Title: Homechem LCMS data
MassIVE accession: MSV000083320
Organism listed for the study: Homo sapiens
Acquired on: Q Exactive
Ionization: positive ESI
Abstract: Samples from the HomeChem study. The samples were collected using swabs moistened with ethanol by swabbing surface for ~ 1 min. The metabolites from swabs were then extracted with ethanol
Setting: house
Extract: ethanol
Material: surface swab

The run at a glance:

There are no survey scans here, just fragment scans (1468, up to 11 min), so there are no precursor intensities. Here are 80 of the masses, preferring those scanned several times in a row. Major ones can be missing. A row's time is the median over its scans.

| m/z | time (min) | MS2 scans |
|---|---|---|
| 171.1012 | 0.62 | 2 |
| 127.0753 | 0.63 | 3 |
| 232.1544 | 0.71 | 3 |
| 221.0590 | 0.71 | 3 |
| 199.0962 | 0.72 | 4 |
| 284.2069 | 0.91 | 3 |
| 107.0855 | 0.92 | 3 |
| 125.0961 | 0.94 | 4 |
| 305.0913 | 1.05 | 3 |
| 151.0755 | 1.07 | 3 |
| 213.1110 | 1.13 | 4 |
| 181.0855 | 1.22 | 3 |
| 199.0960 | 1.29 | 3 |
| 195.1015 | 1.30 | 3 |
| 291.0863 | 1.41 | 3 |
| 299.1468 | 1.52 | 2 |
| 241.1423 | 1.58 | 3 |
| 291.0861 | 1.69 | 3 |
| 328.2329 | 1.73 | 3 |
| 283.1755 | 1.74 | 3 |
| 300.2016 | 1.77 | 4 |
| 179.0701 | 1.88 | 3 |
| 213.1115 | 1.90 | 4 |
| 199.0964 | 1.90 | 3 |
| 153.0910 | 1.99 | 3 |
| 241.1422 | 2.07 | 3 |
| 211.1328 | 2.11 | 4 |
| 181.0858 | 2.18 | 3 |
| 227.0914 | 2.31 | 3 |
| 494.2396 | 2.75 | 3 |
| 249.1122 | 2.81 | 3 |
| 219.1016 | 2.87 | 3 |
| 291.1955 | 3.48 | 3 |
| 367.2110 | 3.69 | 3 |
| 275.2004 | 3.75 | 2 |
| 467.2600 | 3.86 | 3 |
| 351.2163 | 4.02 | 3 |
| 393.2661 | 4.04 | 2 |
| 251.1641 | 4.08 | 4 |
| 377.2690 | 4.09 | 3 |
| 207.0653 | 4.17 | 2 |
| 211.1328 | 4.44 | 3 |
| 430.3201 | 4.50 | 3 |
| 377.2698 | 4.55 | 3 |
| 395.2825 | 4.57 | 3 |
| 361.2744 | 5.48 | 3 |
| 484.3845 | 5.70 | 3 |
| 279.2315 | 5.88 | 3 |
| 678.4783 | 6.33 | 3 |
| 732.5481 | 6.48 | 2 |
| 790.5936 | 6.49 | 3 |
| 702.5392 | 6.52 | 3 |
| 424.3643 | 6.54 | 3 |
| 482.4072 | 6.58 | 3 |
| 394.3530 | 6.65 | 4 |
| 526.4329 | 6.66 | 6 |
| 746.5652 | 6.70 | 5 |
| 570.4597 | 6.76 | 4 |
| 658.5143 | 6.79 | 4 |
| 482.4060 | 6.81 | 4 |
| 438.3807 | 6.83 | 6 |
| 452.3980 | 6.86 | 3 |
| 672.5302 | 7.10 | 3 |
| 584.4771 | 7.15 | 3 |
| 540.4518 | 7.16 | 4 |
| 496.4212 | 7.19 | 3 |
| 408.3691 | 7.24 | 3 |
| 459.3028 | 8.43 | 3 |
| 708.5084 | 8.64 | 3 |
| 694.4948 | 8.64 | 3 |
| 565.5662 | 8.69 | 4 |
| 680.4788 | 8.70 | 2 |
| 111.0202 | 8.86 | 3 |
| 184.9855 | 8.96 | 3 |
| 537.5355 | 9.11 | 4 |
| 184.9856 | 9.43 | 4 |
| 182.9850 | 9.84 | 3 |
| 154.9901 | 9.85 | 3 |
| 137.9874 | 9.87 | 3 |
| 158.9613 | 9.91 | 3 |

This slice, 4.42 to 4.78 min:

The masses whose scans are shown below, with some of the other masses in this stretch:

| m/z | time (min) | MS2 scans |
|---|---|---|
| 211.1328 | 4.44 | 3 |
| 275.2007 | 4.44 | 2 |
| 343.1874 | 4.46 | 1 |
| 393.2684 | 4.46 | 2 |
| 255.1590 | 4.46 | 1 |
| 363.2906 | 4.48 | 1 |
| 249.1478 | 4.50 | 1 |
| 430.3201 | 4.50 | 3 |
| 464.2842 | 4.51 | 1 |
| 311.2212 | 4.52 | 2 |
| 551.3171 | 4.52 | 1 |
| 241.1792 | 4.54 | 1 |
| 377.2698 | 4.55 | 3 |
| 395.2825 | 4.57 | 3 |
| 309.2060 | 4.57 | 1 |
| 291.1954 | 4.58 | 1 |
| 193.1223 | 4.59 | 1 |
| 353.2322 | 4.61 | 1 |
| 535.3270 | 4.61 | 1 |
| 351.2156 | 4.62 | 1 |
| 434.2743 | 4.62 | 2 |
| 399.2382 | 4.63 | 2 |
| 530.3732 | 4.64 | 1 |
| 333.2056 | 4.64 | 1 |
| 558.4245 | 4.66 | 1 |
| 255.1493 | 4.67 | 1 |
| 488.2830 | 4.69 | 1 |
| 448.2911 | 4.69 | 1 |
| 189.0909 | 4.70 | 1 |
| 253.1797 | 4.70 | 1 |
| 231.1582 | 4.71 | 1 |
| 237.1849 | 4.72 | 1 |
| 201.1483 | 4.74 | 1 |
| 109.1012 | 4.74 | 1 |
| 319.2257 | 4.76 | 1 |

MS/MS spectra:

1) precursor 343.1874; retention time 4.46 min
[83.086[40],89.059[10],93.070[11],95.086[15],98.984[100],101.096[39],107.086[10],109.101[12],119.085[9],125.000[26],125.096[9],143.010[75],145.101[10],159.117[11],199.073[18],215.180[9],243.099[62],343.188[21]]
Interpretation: [M+H]+ of C14H31O7P; best candidate, uncertain: bis(2-butoxyethyl) 2-hydroxyethyl phosphate, CCCCOCCOP(=O)(OCCO)OCCOCCCC. Estimated probability 0.59. Likely class: Organic phosphoric acids and derivatives.
Possible structures for C14H31O7P [M+H]+ (probability):
  bis(2-butoxyethyl) 2-hydroxyethyl phosphate, CCCCOCCOP(=O)(OCCO)OCCOCCCC: 59%
  CCCCOCCOCCOP(=O)(O)OCCOCCCC (in silico): 5%
  something else: 36%
Peaks:
  m/z 83.086 C6H11+
  m/z 89.059 C4H9O2+
  m/z 93.070 C7H9+
  m/z 95.086 C7H11+
  m/z 98.984 H4O4P+
  m/z 101.096 C6H13O+
  m/z 107.086 C8H11+
  m/z 109.101 C8H13+
  m/z 119.085 C9H11+
  m/z 125.000 C2H6O4P+
  m/z 125.096 C8H13O+
  m/z 143.010 C2H8O5P+
  m/z 145.101 C11H13+
  m/z 159.117 C12H15+
  m/z 199.073 C6H16O5P+
  m/z 243.099 C8H20O6P+
  m/z 343.188 C14H32O7P+ precursor

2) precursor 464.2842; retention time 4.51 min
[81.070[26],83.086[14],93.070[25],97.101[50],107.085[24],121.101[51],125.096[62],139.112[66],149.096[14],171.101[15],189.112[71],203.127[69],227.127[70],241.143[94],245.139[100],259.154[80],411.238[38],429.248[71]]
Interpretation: Best ion formula, uncertain: C22H42NO9+.
Peaks:
  m/z 81.070 C6H9+
  m/z 83.086 C6H11+
  m/z 93.070 C7H9+
  m/z 97.101 C7H13+
  m/z 107.085 C8H11+
  m/z 121.101 C9H13+
  m/z 125.096 C8H13O+
  m/z 139.112 C9H15O+
  m/z 149.096 C10H13O+
  m/z 171.101 C9H15O3+
  m/z 189.112 C9H17O4+
  m/z 203.127 C10H19O4+
  m/z 227.127 C12H19O4+
  m/z 241.143 C13H21O4+
  m/z 245.139 C12H21O5+
  m/z 259.154 C13H23O5+
  m/z 411.238 C22H35O7+ (2 H2O + NH3 lost)
  m/z 429.248 C22H37O8+ (H2O + NH3 lost)

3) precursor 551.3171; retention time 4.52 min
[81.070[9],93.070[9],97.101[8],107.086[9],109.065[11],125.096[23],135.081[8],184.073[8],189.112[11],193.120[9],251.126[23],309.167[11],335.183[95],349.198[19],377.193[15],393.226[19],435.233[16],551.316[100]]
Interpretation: Candidate ion formulas, none certain: C28H48NaO9+, score 0.08. By mass alone: 135.081 C9H11O+, 125.096 C8H13O+, 109.065 C7H9O+, 107.086 C8H11+, 97.101 C7H13+, 93.070 C7H9+, 81.070 C6H9+.

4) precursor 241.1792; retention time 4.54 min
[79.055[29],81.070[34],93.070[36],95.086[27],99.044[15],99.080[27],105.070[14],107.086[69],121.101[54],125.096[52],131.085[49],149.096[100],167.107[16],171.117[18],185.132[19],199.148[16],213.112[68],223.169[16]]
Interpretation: Likely formula C14H24O3 ([M+H]+, ion C14H25O3+). This scan alone may not settle the call. Estimated probability 0.72.
Peaks:
  m/z 79.055 C6H7+
  m/z 81.070 C6H9+
  m/z 93.070 C7H9+
  m/z 95.086 C7H11+
  m/z 99.044 C5H7O2+
  m/z 99.080 C6H11O+
  m/z 105.070 C8H9+
  m/z 107.086 C8H11+
  m/z 121.101 C9H13+
  m/z 125.096 C8H13O+
  m/z 131.085 C10H11+
  m/z 167.107 C10H15O2+ (C4H10O lost)
  m/z 171.117 C13H15+
  m/z 223.169 C14H23O2+ (H2O lost)

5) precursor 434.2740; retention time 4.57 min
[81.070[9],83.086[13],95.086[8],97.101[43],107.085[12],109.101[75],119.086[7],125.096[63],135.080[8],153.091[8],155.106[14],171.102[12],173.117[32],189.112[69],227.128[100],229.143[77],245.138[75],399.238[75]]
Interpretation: Likely formula C21H36O8 ([M+NH4]+, ion C21H40NO8+). Estimated probability 0.98.
Peaks:
  m/z 81.070 C6H9+
  m/z 83.086 C6H11+
  m/z 95.086 C7H11+
  m/z 97.101 C7H13+
  m/z 107.085 C8H11+
  m/z 109.101 C8H13+
  m/z 119.086 C9H11+
  m/z 125.096 C8H13O+
  m/z 135.080 C9H11O+
  m/z 153.091 C9H13O2+
  m/z 155.106 C9H15O2+
  m/z 171.102 C9H15O3+
  m/z 173.117 C9H17O3+
  m/z 189.112 C9H17O4+
  m/z 227.128 C12H19O4+
  m/z 229.143 C12H21O4+
  m/z 245.138 C12H21O5+
  m/z 399.238 C21H35O7+ (H2O + NH3 lost)

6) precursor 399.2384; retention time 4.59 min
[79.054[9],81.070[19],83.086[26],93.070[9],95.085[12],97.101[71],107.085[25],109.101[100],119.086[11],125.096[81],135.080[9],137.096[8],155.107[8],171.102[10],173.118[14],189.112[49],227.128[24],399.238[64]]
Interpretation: Comes out with scan 5, and the two masses fit one molecule, C21H36O8, as [M+NH4]+ there and [M+H-H2O]+ here. So this ion is probably C21H35O7+.
Peaks:
  m/z 79.054 C6H7+
  m/z 81.070 C6H9+
  m/z 83.086 C6H11+
  m/z 93.070 C7H9+
  m/z 95.085 C7H11+
  m/z 97.101 C7H13+
  m/z 107.085 C8H11+
  m/z 109.101 C8H13+
  m/z 119.086 C9H11+
  m/z 125.096 C8H13O+
  m/z 135.080 C9H11O+
  m/z 137.096 C9H13O+
  m/z 155.107 C9H15O2+
  m/z 171.102 C9H15O3+
  m/z 173.118 C9H17O3+
  m/z 189.112 C9H17O4+
  m/z 227.128 C12H19O4+
  m/z 399.238 C21H35O7+ precursor

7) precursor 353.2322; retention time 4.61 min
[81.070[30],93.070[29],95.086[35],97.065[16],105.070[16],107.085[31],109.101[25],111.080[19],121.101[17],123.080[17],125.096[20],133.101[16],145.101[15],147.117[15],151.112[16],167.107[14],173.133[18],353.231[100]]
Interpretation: The ion is C20H33O5+. This scan alone may not settle the call. Estimated probability 0.96.
Peaks:
  m/z 81.070 C6H9+
  m/z 93.070 C7H9+
  m/z 95.086 C7H11+
  m/z 97.065 C6H9O+
  m/z 105.070 C8H9+
  m/z 107.085 C8H11+
  m/z 109.101 C8H13+
  m/z 111.080 C7H11O+
  m/z 121.101 C9H13+
  m/z 123.080 C8H11O+
  m/z 125.096 C8H13O+
  m/z 133.101 C10H13+
  m/z 145.101 C11H13+
  m/z 147.117 C11H15+
  m/z 151.112 C10H15O+
  m/z 167.107 C10H15O2+
  m/z 173.133 C13H17+
  m/z 353.231 C20H33O5+ precursor

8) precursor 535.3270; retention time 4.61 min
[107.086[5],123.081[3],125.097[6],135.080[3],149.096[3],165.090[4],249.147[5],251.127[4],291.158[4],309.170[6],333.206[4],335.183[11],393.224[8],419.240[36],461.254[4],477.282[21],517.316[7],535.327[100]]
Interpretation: Precursor loses H2O to 517.316. By mass alone: 149.096 C10H13O+, 135.080 C9H11O+, 125.097 C8H13O+, 123.081 C8H11O+, 107.086 C8H11+.

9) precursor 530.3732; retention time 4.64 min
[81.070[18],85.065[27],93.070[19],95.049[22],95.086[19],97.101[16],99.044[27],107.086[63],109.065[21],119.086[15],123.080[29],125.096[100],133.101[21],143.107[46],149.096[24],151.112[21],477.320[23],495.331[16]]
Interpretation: By mass alone: 151.112 C10H15O+, 149.096 C10H13O+, 143.107 C8H15O2+, 133.101 C10H13+, 125.096 C8H13O+, 123.080 C8H11O+, 119.086 C9H11+, 109.065 C7H9O+, 107.086 C8H11+, 99.044 C5H7O2+, 97.101 C7H13+, 95.086 C7H11+, 95.049 C6H7O+, 93.070 C7H9+, 85.065 C5H9O+, 81.070 C6H9+.

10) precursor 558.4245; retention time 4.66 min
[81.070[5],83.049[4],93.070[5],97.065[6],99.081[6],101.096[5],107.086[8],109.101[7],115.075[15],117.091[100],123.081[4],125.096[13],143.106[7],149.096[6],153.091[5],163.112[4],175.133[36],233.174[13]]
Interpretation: [M+NH4]+ of C27H56O10, probably PPG (9), CC(O)COC(C)COC(C)COC(C)COC(C)COC(C)COC(C)COC(C)COC(C)CO. Estimated probability 0.81.
Possible structures for C27H56O10 [M+NH4]+ (probability):
  PPG (9), CC(O)COC(C)COC(C)COC(C)COC(C)COC(C)COC(C)COC(C)COC(C)CO: 81%
  something else: 19%
Peaks:
  m/z 81.070 C6H9+
  m/z 83.049 C5H7O+
  m/z 93.070 C7H9+
  m/z 97.065 C6H9O+
  m/z 99.081 C6H11O+
  m/z 101.096 C6H13O+
  m/z 107.086 C8H11+
  m/z 109.101 C8H13+
  m/z 115.075 C6H11O2+
  m/z 117.091 C6H13O2+
  m/z 125.096 C8H13O+
  m/z 143.106 C8H15O2+
  m/z 149.096 C10H13O+
  m/z 153.091 C9H13O2+
  m/z 163.112 C11H15O+
  m/z 175.133 C9H19O3+
  m/z 233.174 C12H25O4+

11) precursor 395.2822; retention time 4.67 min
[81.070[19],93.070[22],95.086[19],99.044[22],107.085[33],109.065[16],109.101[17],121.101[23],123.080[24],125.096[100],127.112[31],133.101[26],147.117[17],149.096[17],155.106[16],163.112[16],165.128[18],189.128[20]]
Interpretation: Candidate ion formulas, none certain: C20H43O5S+, score 0.59. If right, neutral C20H42O5S, [M+H]+. Assuming C20H43O5S+: peaks explained: 189.128 C13H17O+, 165.128 C11H17O+, 163.112 C11H15O+, 155.106 C9H15O2+, 149.096 C10H13O+, 147.117 C11H15+, 133.101 C10H13+, 127.112 C8H15O+, 125.096 C8H13O+, 123.080 C8H11O+, 121.101 C9H13+, 109.101 C8H13+, 109.065 C7H9O+, 107.085 C8H11+, 99.044 C5H7O2+, 95.086 C7H11+, 93.070 C7H9+, 81.070 C6H9+.

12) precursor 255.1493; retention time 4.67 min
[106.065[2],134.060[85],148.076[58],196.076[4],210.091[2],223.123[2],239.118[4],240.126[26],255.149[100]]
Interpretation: [M+H]+ of C16H18N2O; best candidate, uncertain: N,N-dimethyl-4-[4-(methylamino)benzoyl]aniline, CNc1ccc(C(=O)c2ccc(N(C)C)cc2)cc1. Estimated probability 0.64. Likely class: Benzene and substituted derivatives.
Possible structures for C16H18N2O [M+H]+ (probability):
  N,N-dimethyl-4-[4-(methylamino)benzoyl]aniline, CNc1ccc(C(=O)c2ccc(N(C)C)cc2)cc1: 64%
  something else: 36%
Peaks:
  m/z 134.060 C8H8NO+
  m/z 148.076 C9H10NO+
  m/z 196.076 C13H10NO+ (C3H9N lost)
  m/z 239.118 C15H15N2O+ (CH4 lost)
  m/z 240.126 C15H16N2O+•
  m/z 255.149 C16H19N2O+ precursor

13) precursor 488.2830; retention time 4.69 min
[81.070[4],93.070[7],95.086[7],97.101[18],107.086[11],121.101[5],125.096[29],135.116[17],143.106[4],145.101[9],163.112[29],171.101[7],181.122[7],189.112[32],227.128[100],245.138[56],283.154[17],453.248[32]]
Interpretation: Candidate ion formulas, none certain: C24H42NO9+, score 0.21. By mass alone: 163.112 C11H15O+, 145.101 C11H13+, 135.116 C10H15+, 125.096 C8H13O+, 107.086 C8H11+, 97.101 C7H13+, 95.086 C7H11+, 93.070 C7H9+.

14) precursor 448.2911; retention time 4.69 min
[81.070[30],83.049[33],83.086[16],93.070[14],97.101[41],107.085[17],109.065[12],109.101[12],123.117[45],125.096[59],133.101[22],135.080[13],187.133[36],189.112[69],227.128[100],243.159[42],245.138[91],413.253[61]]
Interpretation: Best ion formula, uncertain: C22H42NO8+.
Peaks:
  m/z 81.070 C6H9+
  m/z 83.049 C5H7O+
  m/z 83.086 C6H11+
  m/z 93.070 C7H9+
  m/z 97.101 C7H13+
  m/z 107.085 C8H11+
  m/z 109.065 C7H9O+
  m/z 109.101 C8H13+
  m/z 123.117 C9H15+
  m/z 125.096 C8H13O+
  m/z 133.101 C10H13+
  m/z 135.080 C9H11O+
  m/z 187.133 C10H19O3+
  m/z 189.112 C9H17O4+
  m/z 227.128 C12H19O4+
  m/z 243.159 C13H23O4+
  m/z 245.138 C12H21O5+
  m/z 413.253 C22H37O7+ (H2O + NH3 lost)

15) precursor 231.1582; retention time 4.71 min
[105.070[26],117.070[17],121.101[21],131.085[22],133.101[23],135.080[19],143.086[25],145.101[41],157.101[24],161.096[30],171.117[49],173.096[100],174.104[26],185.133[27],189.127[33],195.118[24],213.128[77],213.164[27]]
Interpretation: Best ion formula, uncertain: C12H23O4+. This scan alone may not settle the call.

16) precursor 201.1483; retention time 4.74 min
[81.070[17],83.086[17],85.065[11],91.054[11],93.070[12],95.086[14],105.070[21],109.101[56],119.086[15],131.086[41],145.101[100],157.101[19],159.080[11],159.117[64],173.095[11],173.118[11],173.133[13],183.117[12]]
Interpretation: The ion is C11H21O3+. This scan alone may not settle the call.

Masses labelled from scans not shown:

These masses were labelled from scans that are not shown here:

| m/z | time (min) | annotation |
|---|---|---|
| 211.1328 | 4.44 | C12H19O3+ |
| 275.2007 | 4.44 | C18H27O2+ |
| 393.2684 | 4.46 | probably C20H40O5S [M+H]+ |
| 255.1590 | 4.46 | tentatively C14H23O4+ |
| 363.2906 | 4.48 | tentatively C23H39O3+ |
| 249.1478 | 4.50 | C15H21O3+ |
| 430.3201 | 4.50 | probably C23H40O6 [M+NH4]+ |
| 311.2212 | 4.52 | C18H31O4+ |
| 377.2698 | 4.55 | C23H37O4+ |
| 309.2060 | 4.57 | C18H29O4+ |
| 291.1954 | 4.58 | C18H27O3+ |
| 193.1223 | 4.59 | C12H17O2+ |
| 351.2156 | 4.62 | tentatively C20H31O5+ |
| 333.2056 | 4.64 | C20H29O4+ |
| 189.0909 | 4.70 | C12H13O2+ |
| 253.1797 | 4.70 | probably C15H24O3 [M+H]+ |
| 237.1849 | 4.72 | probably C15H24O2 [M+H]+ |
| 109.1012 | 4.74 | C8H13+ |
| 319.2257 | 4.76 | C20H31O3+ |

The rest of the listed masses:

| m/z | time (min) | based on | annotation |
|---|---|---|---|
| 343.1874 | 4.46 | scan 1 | tentatively bis(2-butoxyethyl) 2-hydroxyethyl phosphate, C14H31O7P [M+H]+, usually a lab contaminant |
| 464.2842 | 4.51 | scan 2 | tentatively C22H42NO9+ |
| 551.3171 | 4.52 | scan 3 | not assigned |
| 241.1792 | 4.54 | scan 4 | probably C14H24O3 [M+H]+ |
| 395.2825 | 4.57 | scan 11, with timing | probably [M+H-H2O]+ of the molecule that gives 430.3201 (C23H40O6) |
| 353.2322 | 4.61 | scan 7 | probably C20H33O5+ |
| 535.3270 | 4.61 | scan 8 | not assigned |
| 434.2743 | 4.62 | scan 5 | probably C21H36O8 [M+NH4]+ |
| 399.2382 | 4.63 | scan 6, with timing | probably [M+H-H2O]+ of the molecule that gives 434.2743 (C21H36O8) |
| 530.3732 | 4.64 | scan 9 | not assigned |
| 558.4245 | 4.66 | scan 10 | likely PPG (9), C27H56O10 [M+NH4]+, usually a lab contaminant |
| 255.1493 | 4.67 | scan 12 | tentatively N,N-dimethyl-4-[4-(methylamino)benzoyl]aniline, C16H18N2O [M+H]+, usually a lab contaminant |
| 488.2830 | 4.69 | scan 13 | not assigned |
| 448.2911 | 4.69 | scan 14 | tentatively C22H42NO8+ |
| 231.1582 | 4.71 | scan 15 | tentatively C12H23O4+ |
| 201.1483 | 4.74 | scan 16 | probably C11H21O3+ |

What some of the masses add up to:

- At 4.50 min, 2 masses probably come from one molecule, C23H40O6: 430.3201 [M+NH4]+ and 395.2825 [M+H-H2O]+.
- At 4.62 min, 2 masses probably come from one molecule, C21H36O8: 434.2743 [M+NH4]+ and 399.2382 [M+H-H2O]+.